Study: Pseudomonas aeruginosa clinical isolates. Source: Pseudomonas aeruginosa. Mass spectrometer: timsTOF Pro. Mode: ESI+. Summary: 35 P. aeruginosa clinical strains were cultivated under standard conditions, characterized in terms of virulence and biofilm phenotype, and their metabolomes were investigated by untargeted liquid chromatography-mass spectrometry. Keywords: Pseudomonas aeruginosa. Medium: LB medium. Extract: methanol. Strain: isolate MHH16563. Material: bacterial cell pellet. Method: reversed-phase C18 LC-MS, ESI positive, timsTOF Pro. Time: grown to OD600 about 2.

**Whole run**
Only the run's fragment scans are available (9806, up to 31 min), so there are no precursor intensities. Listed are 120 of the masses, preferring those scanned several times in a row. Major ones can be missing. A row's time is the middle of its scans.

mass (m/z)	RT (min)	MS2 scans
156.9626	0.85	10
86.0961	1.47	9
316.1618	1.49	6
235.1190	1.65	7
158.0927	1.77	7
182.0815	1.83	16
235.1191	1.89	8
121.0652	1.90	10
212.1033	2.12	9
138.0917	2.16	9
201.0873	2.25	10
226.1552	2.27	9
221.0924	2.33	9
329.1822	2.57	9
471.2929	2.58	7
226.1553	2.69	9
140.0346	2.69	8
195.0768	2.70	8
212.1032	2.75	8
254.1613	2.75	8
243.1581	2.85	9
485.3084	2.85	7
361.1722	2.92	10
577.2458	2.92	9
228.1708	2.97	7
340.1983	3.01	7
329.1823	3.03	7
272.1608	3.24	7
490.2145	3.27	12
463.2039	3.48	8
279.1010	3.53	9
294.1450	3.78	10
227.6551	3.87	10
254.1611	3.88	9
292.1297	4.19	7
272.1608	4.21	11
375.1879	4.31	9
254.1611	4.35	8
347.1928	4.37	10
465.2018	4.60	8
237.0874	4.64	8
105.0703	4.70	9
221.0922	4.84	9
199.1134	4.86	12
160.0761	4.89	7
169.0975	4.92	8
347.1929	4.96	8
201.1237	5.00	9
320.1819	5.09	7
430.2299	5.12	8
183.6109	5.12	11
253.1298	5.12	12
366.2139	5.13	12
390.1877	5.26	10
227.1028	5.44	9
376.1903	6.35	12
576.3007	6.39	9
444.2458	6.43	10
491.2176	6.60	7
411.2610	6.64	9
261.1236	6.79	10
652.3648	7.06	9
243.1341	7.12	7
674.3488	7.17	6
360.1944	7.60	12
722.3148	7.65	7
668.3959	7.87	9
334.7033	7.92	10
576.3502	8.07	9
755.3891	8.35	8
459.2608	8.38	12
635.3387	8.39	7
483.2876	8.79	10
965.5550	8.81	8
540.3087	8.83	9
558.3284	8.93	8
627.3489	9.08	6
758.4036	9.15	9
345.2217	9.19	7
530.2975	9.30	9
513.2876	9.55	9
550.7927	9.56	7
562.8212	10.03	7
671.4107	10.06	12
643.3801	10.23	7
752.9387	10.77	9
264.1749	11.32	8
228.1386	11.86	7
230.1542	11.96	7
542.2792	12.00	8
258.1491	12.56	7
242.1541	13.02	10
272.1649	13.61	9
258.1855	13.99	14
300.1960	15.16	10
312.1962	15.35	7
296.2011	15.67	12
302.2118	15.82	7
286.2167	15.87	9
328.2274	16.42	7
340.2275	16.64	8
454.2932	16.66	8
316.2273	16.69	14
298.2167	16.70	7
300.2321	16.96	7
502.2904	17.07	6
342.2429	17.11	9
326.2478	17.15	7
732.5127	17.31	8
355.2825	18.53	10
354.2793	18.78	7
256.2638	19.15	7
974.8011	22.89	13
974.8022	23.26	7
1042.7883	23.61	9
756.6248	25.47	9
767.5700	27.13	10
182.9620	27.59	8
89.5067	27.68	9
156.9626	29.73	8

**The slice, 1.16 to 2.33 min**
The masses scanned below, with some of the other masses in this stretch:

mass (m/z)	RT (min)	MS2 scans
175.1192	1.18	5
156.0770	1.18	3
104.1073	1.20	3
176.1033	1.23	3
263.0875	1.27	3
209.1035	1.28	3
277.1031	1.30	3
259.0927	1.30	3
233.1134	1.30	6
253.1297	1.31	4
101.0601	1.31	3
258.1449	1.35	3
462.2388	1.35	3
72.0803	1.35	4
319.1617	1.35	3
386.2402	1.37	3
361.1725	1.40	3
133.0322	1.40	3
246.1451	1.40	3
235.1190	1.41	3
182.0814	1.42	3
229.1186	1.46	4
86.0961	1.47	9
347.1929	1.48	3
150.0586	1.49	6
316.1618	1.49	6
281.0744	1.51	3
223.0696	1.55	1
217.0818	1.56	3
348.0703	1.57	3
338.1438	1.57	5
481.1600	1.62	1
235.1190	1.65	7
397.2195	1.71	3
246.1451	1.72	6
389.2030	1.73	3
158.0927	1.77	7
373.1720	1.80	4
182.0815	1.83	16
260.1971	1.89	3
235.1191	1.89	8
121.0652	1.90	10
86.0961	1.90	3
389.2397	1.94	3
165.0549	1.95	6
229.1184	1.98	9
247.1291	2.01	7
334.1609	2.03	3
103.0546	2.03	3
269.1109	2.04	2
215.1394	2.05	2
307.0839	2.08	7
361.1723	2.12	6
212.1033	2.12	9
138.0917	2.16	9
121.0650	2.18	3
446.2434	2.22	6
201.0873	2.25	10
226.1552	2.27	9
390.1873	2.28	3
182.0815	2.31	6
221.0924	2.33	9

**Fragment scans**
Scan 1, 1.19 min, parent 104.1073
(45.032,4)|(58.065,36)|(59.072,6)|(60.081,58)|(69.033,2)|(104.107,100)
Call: Composition C5H14NO+; not identified further. Possibly formed in the source.
Peaks: m/z 58.065 C3H8N+ loss of C2H6O; m/z 60.081 C3H10N+ loss of C2H4O; m/z 104.107 precursor

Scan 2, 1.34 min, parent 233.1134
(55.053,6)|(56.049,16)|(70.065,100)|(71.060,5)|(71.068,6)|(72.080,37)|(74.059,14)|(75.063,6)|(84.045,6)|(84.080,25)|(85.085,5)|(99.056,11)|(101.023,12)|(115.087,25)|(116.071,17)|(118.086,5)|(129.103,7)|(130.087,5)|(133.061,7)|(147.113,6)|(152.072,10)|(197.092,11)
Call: Likely N2-Succinyl-ornithine, NCCCC(NC(=O)CCC(=O)O)C(=O)O (C9H16N2O5, [M+H]+).
Peaks: m/z 55.053 C4H7+; m/z 56.049 C3H6N+; m/z 70.065 C4H8N+; m/z 71.060 C3H7N2+; m/z 72.080 C4H10N+; m/z 74.059 C3H8NO+; m/z 84.045 C4H6NO+; m/z 84.080 C5H10N+; m/z 99.056 C4H7N2O+; m/z 101.023 C4H5O3+ (piece *C(=O)CCC(=O)O); m/z 115.087 C5H11N2O+; m/z 116.071 C5H10NO2+ (piece *C(CCCN)C(=O)O); m/z 118.086 C5H12NO2+ (piece *C(CCCN)C(=O)O); m/z 129.103 C6H13N2O+; m/z 130.087 C6H12NO2+; m/z 133.061 C4H9N2O3+; m/z 147.113 C6H15N2O2+ loss of C3H2O3; m/z 152.072 C8H10NO2+; m/z 197.092 C9H13N2O3+ loss of 2 H2O
Possible structures for C9H16N2O5 [M+H]+ (probability): N2-Succinyl-ornithine, NCCCC(NC(=O)CCC(=O)O)C(=O)O 0.71; none of these 0.29

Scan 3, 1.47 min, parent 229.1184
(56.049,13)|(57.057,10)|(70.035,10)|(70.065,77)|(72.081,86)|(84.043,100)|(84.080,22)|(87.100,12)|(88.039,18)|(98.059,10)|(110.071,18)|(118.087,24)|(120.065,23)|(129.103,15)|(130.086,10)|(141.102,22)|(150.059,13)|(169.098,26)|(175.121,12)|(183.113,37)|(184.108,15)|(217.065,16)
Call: Ion C10H17N2O4+, likely [M+H]+ of C10H16N2O4; structure open. Class: Carboxylic acids and derivatives.
Peaks: m/z 56.049 C3H6N+; m/z 70.065 C4H8N+; m/z 72.081 C4H10N+; m/z 84.080 C5H10N+; m/z 88.039 C3H6NO2+; m/z 118.087 C5H12NO2+; m/z 120.065 C4H10NO3+; m/z 129.103 C6H13N2O+; m/z 130.086 C6H12NO2+ loss of C4H5NO2; m/z 141.102 C7H13N2O+ loss of C3H4O3; m/z 169.098 C8H13N2O2+ loss of C2H4O2; m/z 183.113 C9H15N2O2+ loss of CH2O2
Possible structures for C10H16N2O4 [M+H]+ (probability): Pyroglutamylvaline, CC(C)C(NC(=O)C1CCC(=O)N1)C(=O)O 0.42; none of these 0.58

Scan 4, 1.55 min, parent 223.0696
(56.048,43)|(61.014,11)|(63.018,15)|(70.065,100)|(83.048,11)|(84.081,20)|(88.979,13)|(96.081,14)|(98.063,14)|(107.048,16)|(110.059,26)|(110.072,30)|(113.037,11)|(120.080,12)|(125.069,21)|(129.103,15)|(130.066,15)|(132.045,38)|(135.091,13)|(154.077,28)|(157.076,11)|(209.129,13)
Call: Fragments with one fitting formula: 157.076 C10H9N2+, 96.081 C6H10N+, 84.081 C5H10N+, 70.065 C4H8N+. Often a marker: 84.081 (lysine or pipecolate immonium), 70.065 (proline immonium); isomers are possible.

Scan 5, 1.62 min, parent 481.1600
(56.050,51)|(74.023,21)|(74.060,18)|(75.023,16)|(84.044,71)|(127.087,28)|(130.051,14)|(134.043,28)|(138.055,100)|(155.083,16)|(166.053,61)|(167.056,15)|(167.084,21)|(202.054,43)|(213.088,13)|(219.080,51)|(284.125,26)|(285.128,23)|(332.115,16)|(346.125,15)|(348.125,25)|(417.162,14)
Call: Fragments with one fitting formula: 138.055 C7H8NO2+, 127.087 C6H11N2O+, 84.044 C4H6NO+, 74.060 C3H8NO+, 74.023 C2H4NO2+, 56.050 C3H6N+. Often a marker: 84.044 (glutamate or glutamine fragment); isomers are possible. Candidate ion formulas, none certain: C17H29N4O10S+ 0.28.

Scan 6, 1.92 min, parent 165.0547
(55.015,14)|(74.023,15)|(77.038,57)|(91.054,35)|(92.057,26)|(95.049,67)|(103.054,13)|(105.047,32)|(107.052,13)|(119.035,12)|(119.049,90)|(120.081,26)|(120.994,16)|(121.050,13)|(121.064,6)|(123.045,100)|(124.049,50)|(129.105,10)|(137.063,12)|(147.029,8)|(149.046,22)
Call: Mass differences fit C2H2O to 123.045, CH2O2 to 119.049, C2H2O3 to 91.054. Fragments with one fitting formula: 123.045 C7H7O2+, 103.054 C8H7+, 91.054 C7H7+. Often a marker: 91.054 (benzyl or tropylium); isomers are possible.

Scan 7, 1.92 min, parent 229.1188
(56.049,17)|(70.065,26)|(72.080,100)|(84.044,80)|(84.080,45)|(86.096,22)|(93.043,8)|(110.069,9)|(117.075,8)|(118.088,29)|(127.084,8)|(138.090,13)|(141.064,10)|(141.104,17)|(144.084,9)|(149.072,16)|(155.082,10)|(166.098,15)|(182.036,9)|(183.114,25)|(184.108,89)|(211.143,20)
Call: Composition C10H17N2O4+; not identified further. This scan alone may not settle the call.

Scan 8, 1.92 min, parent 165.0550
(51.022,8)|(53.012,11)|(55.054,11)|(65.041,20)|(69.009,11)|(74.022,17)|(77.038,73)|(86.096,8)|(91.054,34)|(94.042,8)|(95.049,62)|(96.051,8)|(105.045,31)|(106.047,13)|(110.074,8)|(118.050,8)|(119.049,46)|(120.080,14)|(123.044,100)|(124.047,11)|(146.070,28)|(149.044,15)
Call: Mass differences fit C2H2O to 123.044, CH2O2 to 119.049, C2H2O3 to 91.054. Fragments with one fitting formula: 123.044 C7H7O2+, 105.045 C6H5N2+, 95.049 C6H7O+, 91.054 C7H7+, 86.096 C5H12N+, 55.054 C4H7+. Often a marker: 91.054 (benzyl or tropylium); isomers are possible.

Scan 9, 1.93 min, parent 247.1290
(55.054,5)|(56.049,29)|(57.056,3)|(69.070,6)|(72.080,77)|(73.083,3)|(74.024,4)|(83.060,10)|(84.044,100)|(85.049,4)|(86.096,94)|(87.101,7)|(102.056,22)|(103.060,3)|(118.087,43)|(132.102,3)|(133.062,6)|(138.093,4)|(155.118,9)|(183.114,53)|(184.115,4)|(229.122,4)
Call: [M+H]+ of C10H18N2O5; a weak lead is H-glu-val-oh, CC(C)C(NC(=O)C(N)CCC(=O)O)C(=O)O or something close to it. Class: Carboxylic acids and derivatives.
Peaks: m/z 55.054 C4H7+; m/z 56.049 C3H6N+; m/z 69.070 C5H9+; m/z 72.080 C4H10N+; m/z 74.024 C2H4NO2+; m/z 83.060 C4H7N2+; m/z 84.044 C4H6NO+; m/z 86.096 C5H12N+; m/z 102.056 C4H8NO2+; m/z 118.087 C5H12NO2+; m/z 133.062 C4H9N2O3+; m/z 155.118 C8H15N2O+ loss of C2H4O4; m/z 183.114 C9H15N2O2+ loss of CH2O2 + H2O
Possible structures for C10H18N2O5 [M+H]+ (probability): H-glu-val-oh, CC(C)C(NC(=O)C(N)CCC(=O)O)C(=O)O 0.42; gamma-glutamylvaline, CC(C)C(NC(=O)CCC(N)C(=O)O)C(=O)O 0.05; none of these 0.53

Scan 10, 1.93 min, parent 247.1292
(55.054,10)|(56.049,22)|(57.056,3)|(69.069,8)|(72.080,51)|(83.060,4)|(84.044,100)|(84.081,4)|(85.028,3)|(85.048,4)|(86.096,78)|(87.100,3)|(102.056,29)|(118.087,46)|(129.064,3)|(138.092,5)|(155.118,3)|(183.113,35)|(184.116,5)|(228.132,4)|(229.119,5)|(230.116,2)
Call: [M+H]+ of C10H18N2O5; a weak lead is H-glu-val-oh, CC(C)C(NC(=O)C(N)CCC(=O)O)C(=O)O or something close to it. Class: Carboxylic acids and derivatives.
Peaks: m/z 55.054 C4H7+; m/z 56.049 C3H6N+; m/z 69.069 C5H9+; m/z 72.080 C4H10N+; m/z 83.060 C4H7N2+; m/z 84.044 C4H6NO+; m/z 86.096 C5H12N+; m/z 102.056 C4H8NO2+; m/z 118.087 C5H12NO2+; m/z 138.092 C8H12NO+; m/z 183.113 C9H15N2O2+ loss of CH2O2 + H2O; m/z 229.119 C10H17N2O4+ loss of H2O
Possible structures for C10H18N2O5 [M+H]+ (probability): H-glu-val-oh, CC(C)C(NC(=O)C(N)CCC(=O)O)C(=O)O 0.42; gamma-glutamylvaline, CC(C)C(NC(=O)CCC(N)C(=O)O)C(=O)O 0.05; none of these 0.53

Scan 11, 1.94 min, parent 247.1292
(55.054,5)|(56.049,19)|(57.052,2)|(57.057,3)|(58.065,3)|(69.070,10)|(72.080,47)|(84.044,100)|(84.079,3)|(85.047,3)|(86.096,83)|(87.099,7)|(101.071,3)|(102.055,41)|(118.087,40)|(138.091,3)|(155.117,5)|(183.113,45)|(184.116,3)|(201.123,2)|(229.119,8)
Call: [M+H]+ of C10H18N2O5; a weak lead is H-glu-val-oh, CC(C)C(NC(=O)C(N)CCC(=O)O)C(=O)O or something close to it. Class: Carboxylic acids and derivatives.
Peaks: m/z 55.054 C4H7+; m/z 56.049 C3H6N+; m/z 69.070 C5H9+; m/z 72.080 C4H10N+; m/z 84.044 C4H6NO+; m/z 86.096 C5H12N+; m/z 102.055 C4H8NO2+; m/z 118.087 C5H12NO2+; m/z 183.113 C9H15N2O2+ loss of CH2O2 + H2O; m/z 229.119 C10H17N2O4+ loss of H2O
Possible structures for C10H18N2O5 [M+H]+ (probability): H-glu-val-oh, CC(C)C(NC(=O)C(N)CCC(=O)O)C(=O)O 0.42; gamma-glutamylvaline, CC(C)C(NC(=O)CCC(N)C(=O)O)C(=O)O 0.05; none of these 0.53

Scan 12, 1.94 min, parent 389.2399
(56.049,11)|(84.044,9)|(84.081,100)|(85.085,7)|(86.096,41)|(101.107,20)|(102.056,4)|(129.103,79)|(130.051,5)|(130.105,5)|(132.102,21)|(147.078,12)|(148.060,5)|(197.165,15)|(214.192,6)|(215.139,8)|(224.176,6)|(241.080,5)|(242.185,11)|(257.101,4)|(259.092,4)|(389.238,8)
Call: [M+H]+ of C17H32N4O6; a weak lead is Lys-Ile-Glu, CCC(C)C(NC(=O)C(N)CCCCN)C(=O)NC(CCC(=O)O)C(=O)O or something close to it.
Peaks: m/z 56.049 C3H6N+; m/z 84.044 C4H6NO+; m/z 84.081 C5H10N+; m/z 86.096 C5H12N+; m/z 101.107 C5H13N2+; m/z 102.056 C4H8NO2+; m/z 129.103 C6H13N2O+; m/z 130.051 C5H8NO3+; m/z 132.102 C6H14NO2+; m/z 147.078 C5H11N2O3+; m/z 148.060 C5H10NO4+; m/z 197.165 C11H21N2O+; m/z 214.192 C11H24N3O+; m/z 215.139 C10H19N2O3+; m/z 224.176 C12H22N3O+; m/z 259.092 C10H15N2O6+; m/z 389.238 precursor
Possible structures for C17H32N4O6 [M+H]+ (probability): Lys-Ile-Glu, CCC(C)C(NC(=O)C(N)CCCCN)C(=O)NC(CCC(=O)O)C(=O)O 0.29; Lys-Leu-Glu, CC(C)CC(NC(=O)C(N)CCCCN)C(=O)NC(CCC(=O)O)C(=O)O 0.09; none of these 0.62

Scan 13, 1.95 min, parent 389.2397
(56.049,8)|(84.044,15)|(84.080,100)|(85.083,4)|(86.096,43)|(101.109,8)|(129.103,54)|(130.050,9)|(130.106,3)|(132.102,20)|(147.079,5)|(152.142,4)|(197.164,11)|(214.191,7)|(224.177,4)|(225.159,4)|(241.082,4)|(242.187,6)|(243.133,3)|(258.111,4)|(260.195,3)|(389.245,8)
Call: [M+H]+ of C17H32N4O6; a weak lead is Lys-Ile-Glu, CCC(C)C(NC(=O)C(N)CCCCN)C(=O)NC(CCC(=O)O)C(=O)O or something close to it.
Peaks: m/z 56.049 C3H6N+; m/z 84.044 C4H6NO+; m/z 84.080 C5H10N+; m/z 86.096 C5H12N+; m/z 101.109 C5H13N2+; m/z 129.103 C6H13N2O+; m/z 130.050 C5H8NO3+; m/z 132.102 C6H14NO2+; m/z 197.164 C11H21N2O+; m/z 214.191 C11H24N3O+; m/z 242.187 C12H24N3O2+; m/z 389.245 precursor
Possible structures for C17H32N4O6 [M+H]+ (probability): Lys-Ile-Glu, CCC(C)C(NC(=O)C(N)CCCCN)C(=O)NC(CCC(=O)O)C(=O)O 0.29; Lys-Leu-Glu, CC(C)CC(NC(=O)C(N)CCCCN)C(=O)NC(CCC(=O)O)C(=O)O 0.09; none of these 0.62

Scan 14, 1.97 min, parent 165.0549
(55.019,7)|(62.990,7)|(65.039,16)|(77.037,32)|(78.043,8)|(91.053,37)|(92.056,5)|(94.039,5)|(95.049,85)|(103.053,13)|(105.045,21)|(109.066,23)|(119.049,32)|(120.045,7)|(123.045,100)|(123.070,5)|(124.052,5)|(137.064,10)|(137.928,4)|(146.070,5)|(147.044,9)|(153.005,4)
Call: Composition C9H9O3+; not identified further. This scan alone may not settle the call.
Peaks: m/z 55.019 C3H3O+; m/z 65.039 C5H5+; m/z 91.053 C7H7+ loss of C2H2O3; m/z 95.049 C6H7O+ loss of C3H2O2; m/z 119.049 C8H7O+ loss of CH2O2; m/z 123.045 C7H7O2+ loss of C2H2O; m/z 147.044 C9H7O2+ loss of H2O

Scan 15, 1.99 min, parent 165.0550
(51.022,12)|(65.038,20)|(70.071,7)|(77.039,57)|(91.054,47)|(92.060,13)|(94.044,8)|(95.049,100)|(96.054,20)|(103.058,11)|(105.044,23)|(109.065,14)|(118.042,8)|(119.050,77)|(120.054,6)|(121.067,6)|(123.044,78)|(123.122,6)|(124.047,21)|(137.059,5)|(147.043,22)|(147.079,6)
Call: Composition C9H9O3+; not identified further. This scan alone may not settle the call.
Peaks: m/z 51.022 C4H3+; m/z 77.039 C6H5+ loss of C3H4O3; m/z 91.054 C7H7+ loss of C2H2O3; m/z 95.049 C6H7O+ loss of C3H2O2; m/z 109.065 C7H9O+ loss of C2O2; m/z 119.050 C8H7O+ loss of CH2O2; m/z 123.044 C7H7O2+ loss of C2H2O

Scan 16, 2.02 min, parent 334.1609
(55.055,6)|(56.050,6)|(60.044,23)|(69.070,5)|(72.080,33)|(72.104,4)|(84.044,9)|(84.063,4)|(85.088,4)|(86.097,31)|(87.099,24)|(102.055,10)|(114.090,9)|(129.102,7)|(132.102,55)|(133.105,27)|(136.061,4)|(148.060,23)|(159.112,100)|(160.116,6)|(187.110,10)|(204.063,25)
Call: [M+H]+ of C13H23N3O7; a weak lead is Ser-Val-Glu, CC(C)C(NC(=O)C(N)CO)C(=O)NC(CCC(=O)O)C(=O)O or something close to it.
Peaks: m/z 55.055 C4H7+; m/z 56.050 C3H6N+; m/z 60.044 C2H6NO+; m/z 69.070 C5H9+; m/z 72.080 C4H10N+; m/z 84.044 C4H6NO+; m/z 86.097 C5H12N+; m/z 102.055 C4H8NO2+; m/z 129.102 C6H13N2O+; m/z 132.102 C6H14NO2+; m/z 136.061 C4H10NO4+; m/z 159.112 C7H15N2O2+

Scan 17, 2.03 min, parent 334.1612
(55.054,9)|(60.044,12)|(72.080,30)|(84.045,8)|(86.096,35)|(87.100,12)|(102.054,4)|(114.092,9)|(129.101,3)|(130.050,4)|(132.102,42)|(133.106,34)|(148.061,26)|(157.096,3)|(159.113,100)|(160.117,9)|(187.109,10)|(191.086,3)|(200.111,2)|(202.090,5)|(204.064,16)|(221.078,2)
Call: [M+H]+ of C13H23N3O7; a weak lead is Ser-Val-Glu, CC(C)C(NC(=O)C(N)CO)C(=O)NC(CCC(=O)O)C(=O)O or something close to it. Class: Polypeptides.
Peaks: m/z 55.054 C4H7+; m/z 60.044 C2H6NO+; m/z 72.080 C4H10N+; m/z 84.045 C4H6NO+; m/z 86.096 C5H12N+; m/z 102.054 C4H8NO2+; m/z 114.092 C6H12NO+; m/z 130.050 C5H8NO3+; m/z 132.102 C6H14NO2+; m/z 148.061 C5H10NO4+; m/z 159.113 C7H15N2O2+; m/z 187.109 C8H15N2O3+

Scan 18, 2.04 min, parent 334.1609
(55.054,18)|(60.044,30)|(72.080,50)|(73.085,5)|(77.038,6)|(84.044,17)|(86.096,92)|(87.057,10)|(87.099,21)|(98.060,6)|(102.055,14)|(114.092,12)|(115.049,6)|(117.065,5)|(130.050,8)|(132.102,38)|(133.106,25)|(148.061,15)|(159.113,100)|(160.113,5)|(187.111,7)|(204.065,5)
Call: [M+H]+ of C13H23N3O7; a weak lead is Ser-Val-Glu, CC(C)C(NC(=O)C(N)CO)C(=O)NC(CCC(=O)O)C(=O)O or something close to it.
Peaks: m/z 55.054 C4H7+; m/z 60.044 C2H6NO+; m/z 72.080 C4H10N+; m/z 84.044 C4H6NO+; m/z 86.096 C5H12N+; m/z 98.060 C5H8NO+; m/z 102.055 C4H8NO2+; m/z 114.092 C6H12NO+; m/z 130.050 C5H8NO3+; m/z 132.102 C6H14NO2+; m/z 148.061 C5H10NO4+; m/z 159.113 C7H15N2O2+; m/z 160.113 C11H14N+; m/z 204.065 C11H10NO3+

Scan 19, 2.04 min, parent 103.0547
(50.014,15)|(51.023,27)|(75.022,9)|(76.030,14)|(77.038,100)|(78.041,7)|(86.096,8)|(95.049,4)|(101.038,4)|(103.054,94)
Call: Composition C8H7+; not identified further. This scan alone may not settle the call.
Peaks: m/z 51.023 C4H3+ loss of C4H4; m/z 77.038 C6H5+ loss of C2H2; m/z 103.054 precursor

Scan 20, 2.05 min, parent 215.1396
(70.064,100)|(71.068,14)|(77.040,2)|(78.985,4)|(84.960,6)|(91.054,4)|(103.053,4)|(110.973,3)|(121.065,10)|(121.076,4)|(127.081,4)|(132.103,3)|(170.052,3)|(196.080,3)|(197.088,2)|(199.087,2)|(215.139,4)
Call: Ion C10H19N2O3+, likely [M+H]+ of C10H18N2O3; structure open. This scan alone may not settle the call.
Peaks: m/z 70.064 C4H8N+; m/z 91.054 C7H7+; m/z 121.065 C8H9O+; m/z 121.076 C7H9N2+; m/z 215.139 precursor
Possible structures for C10H18N2O3 [M+H]+ (probability): H-Pro-Val-OH, CC(C)C(NC(=O)C1CCCN1)C(=O)O 0.13; none of these 0.87

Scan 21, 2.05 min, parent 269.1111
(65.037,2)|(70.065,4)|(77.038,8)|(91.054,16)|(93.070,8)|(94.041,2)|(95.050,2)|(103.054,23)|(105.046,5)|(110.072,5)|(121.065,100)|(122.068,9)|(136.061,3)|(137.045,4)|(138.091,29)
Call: [M+Na]+ of C10H18N2O5; a weak lead is H-glu-val-oh, CC(C)C(NC(=O)C(N)CCC(=O)O)C(=O)O or something close to it. Another ion of the same compound would help confirm this.
Peaks: m/z 77.038 C6H5+; m/z 91.054 C7H7+; m/z 93.070 C7H9+; m/z 103.054 C8H7+; m/z 121.065 C8H9O+; m/z 137.045 C4H9O5+; m/z 138.091 C8H12NO+

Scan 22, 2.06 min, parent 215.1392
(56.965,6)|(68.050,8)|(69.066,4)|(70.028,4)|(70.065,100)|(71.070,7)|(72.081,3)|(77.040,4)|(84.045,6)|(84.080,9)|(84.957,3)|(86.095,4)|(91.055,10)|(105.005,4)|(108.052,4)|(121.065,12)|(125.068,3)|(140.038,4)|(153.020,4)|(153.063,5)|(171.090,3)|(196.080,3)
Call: Ion C10H19N2O3+, likely [M+H]+ of C10H18N2O3; structure open. Class: Carboxylic acids and derivatives.
Peaks: m/z 68.050 C4H6N+; m/z 70.065 C4H8N+; m/z 84.045 C4H6NO+; m/z 84.080 C5H10N+; m/z 91.055 C7H7+; m/z 121.065 C8H9O+
Possible structures for C10H18N2O3 [M+H]+ (probability): H-Pro-Val-OH, CC(C)C(NC(=O)C1CCCN1)C(=O)O 0.15; none of these 0.85

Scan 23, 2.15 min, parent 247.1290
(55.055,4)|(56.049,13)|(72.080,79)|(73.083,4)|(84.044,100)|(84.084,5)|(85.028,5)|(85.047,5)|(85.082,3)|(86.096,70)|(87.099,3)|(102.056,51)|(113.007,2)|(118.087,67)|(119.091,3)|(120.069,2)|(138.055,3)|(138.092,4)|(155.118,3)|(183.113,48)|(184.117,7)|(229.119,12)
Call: [M+H]+ of C10H18N2O5; a weak lead is H-glu-val-oh, CC(C)C(NC(=O)C(N)CCC(=O)O)C(=O)O or something close to it. Class: Carboxylic acids and derivatives.
Peaks: m/z 56.049 C3H6N+; m/z 72.080 C4H10N+; m/z 84.044 C4H6NO+; m/z 85.028 C4H5O2+; m/z 86.096 C5H12N+; m/z 102.056 C4H8NO2+; m/z 118.087 C5H12NO2+; m/z 138.092 C8H12NO+; m/z 183.113 C9H15N2O2+ loss of CH2O2 + H2O; m/z 229.119 C10H17N2O4+ loss of H2O

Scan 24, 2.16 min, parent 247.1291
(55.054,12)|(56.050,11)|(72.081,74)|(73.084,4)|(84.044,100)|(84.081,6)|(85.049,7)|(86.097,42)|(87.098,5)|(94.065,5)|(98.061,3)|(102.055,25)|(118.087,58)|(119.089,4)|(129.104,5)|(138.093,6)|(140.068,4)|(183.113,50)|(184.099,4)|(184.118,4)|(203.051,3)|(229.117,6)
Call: [M+H]+ of C10H18N2O5; a weak lead is H-glu-val-oh, CC(C)C(NC(=O)C(N)CCC(=O)O)C(=O)O or something close to it.
Peaks: m/z 55.054 C4H7+; m/z 56.050 C3H6N+; m/z 72.081 C4H10N+; m/z 84.044 C4H6NO+; m/z 84.081 C5H10N+; m/z 86.097 C5H12N+; m/z 94.065 C6H8N+; m/z 102.055 C4H8NO2+; m/z 118.087 C5H12NO2+; m/z 183.113 C9H15N2O2+ loss of CH2O2 + H2O

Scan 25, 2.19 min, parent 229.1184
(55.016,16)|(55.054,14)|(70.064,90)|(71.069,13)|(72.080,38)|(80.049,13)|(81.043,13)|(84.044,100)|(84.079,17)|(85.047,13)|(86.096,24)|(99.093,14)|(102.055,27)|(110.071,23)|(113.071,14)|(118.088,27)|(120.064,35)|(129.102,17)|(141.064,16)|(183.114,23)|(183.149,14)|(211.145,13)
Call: Ion C10H17N2O4+, likely [M+H]+ of C10H16N2O4; structure open.
Peaks: m/z 55.054 C4H7+; m/z 70.064 C4H8N+; m/z 72.080 C4H10N+; m/z 80.049 C5H6N+; m/z 84.044 C4H6NO+; m/z 86.096 C5H12N+; m/z 102.055 C4H8NO2+; m/z 113.071 C5H9N2O+; m/z 129.102 C6H13N2O+
Possible structures for C10H16N2O4 [M+H]+ (probability): Pyroglutamylvaline, CC(C)C(NC(=O)C1CCC(=O)N1)C(=O)O 0.20; none of these 0.80

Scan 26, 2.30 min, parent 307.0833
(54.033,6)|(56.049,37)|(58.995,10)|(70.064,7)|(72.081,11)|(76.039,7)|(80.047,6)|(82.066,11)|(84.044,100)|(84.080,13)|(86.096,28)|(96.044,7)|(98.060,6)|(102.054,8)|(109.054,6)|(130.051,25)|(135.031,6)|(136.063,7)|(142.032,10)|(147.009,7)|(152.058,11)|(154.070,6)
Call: Fragments with one fitting formula: 96.044 C5H6NO+, 84.080 C5H10N+, 82.066 C5H8N+, 76.039 C2H6NO2+, 72.081 C4H10N+, 56.049 C3H6N+.

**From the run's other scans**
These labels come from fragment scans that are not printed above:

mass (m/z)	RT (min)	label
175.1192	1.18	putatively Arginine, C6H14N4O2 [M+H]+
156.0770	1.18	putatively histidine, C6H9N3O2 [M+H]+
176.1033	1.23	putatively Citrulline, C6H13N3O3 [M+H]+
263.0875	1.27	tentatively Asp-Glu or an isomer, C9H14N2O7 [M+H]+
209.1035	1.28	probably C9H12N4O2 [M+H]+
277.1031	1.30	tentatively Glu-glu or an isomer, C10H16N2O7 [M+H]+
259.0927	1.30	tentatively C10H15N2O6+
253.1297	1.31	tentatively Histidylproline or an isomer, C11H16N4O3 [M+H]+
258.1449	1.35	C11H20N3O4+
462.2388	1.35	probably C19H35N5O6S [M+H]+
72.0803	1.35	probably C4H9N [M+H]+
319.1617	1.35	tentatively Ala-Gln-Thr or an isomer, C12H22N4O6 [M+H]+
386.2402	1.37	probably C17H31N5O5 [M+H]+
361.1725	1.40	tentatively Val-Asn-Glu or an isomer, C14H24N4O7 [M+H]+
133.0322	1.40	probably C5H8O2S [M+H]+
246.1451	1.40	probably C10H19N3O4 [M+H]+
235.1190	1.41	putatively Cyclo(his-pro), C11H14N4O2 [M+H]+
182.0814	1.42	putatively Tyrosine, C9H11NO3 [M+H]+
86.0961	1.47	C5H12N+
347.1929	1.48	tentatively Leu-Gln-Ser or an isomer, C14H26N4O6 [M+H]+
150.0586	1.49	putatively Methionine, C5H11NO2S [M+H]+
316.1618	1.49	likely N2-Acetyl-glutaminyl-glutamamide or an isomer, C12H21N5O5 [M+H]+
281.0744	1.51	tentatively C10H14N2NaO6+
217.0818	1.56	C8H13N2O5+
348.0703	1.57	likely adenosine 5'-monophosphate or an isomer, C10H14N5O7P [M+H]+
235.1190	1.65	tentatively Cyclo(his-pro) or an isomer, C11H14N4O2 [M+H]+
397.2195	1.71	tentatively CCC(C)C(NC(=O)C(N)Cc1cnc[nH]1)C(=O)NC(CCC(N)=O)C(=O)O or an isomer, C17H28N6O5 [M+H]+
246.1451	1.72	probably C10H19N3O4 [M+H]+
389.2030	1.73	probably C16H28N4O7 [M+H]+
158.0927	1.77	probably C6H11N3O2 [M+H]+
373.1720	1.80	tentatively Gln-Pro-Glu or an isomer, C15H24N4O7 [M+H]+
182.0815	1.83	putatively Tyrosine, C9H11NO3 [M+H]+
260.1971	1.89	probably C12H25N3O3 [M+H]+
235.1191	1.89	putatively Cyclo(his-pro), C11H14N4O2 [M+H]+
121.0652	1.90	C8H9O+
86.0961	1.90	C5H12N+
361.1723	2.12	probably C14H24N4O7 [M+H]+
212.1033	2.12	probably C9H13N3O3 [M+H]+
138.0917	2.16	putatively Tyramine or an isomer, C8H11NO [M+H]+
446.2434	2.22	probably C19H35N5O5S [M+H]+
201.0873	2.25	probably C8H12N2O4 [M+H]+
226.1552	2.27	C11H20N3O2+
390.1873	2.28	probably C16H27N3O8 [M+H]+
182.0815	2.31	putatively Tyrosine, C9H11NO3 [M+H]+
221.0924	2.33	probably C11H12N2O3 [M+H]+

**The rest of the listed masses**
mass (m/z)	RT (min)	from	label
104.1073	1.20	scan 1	C5H14NO+
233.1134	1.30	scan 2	likely N2-Succinyl-ornithine, C9H16N2O5 [M+H]+
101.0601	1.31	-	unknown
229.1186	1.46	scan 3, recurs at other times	probably C10H16N2O4 [M+H]+ (perhaps background, or a peak's tail)
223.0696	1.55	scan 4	unknown
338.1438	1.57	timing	probably [M+Na]+ of the molecule that gives 316.1618 (likely N2-Acetyl-glutaminyl-glutamamide or an isomer)
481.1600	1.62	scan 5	unknown
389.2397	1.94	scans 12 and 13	tentatively Lys-Ile-Glu or an isomer, C17H32N4O6 [M+H]+
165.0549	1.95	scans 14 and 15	probably C9H9O3+
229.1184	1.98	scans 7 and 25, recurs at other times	probably C10H16N2O4 [M+H]+ (perhaps background, or a peak's tail)
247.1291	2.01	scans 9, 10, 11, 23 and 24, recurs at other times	tentatively H-glu-val-oh or an isomer, C10H18N2O5 [M+H]+ (perhaps background, or a peak's tail)
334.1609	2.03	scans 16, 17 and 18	tentatively Ser-Val-Glu or an isomer, C13H23N3O7 [M+H]+
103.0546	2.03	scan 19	probably C8H7+
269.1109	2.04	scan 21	tentatively H-glu-val-oh or an isomer, C10H18N2O5 [M+Na]+
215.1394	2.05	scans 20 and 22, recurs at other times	probably C10H18N2O3 [M+H]+ (perhaps background, or a peak's tail)
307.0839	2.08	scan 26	unknown
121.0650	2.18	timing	probably [M+H-NH3]+ of the molecule that gives 138.0917 (putatively Tyramine or an isomer)

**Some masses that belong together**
- At 1.49 min, 2 masses probably come from one molecule, likely N2-Acetyl-glutaminyl-glutamamide or an isomer (C12H21N5O5): 316.1618 [M+H]+ and 338.1438 [M+Na]+.
- At 2.16 min, 2 masses probably come from one molecule, putatively Tyramine or an isomer (C8H11NO): 138.0917 [M+H]+ and 121.0650 [M+H-NH3]+.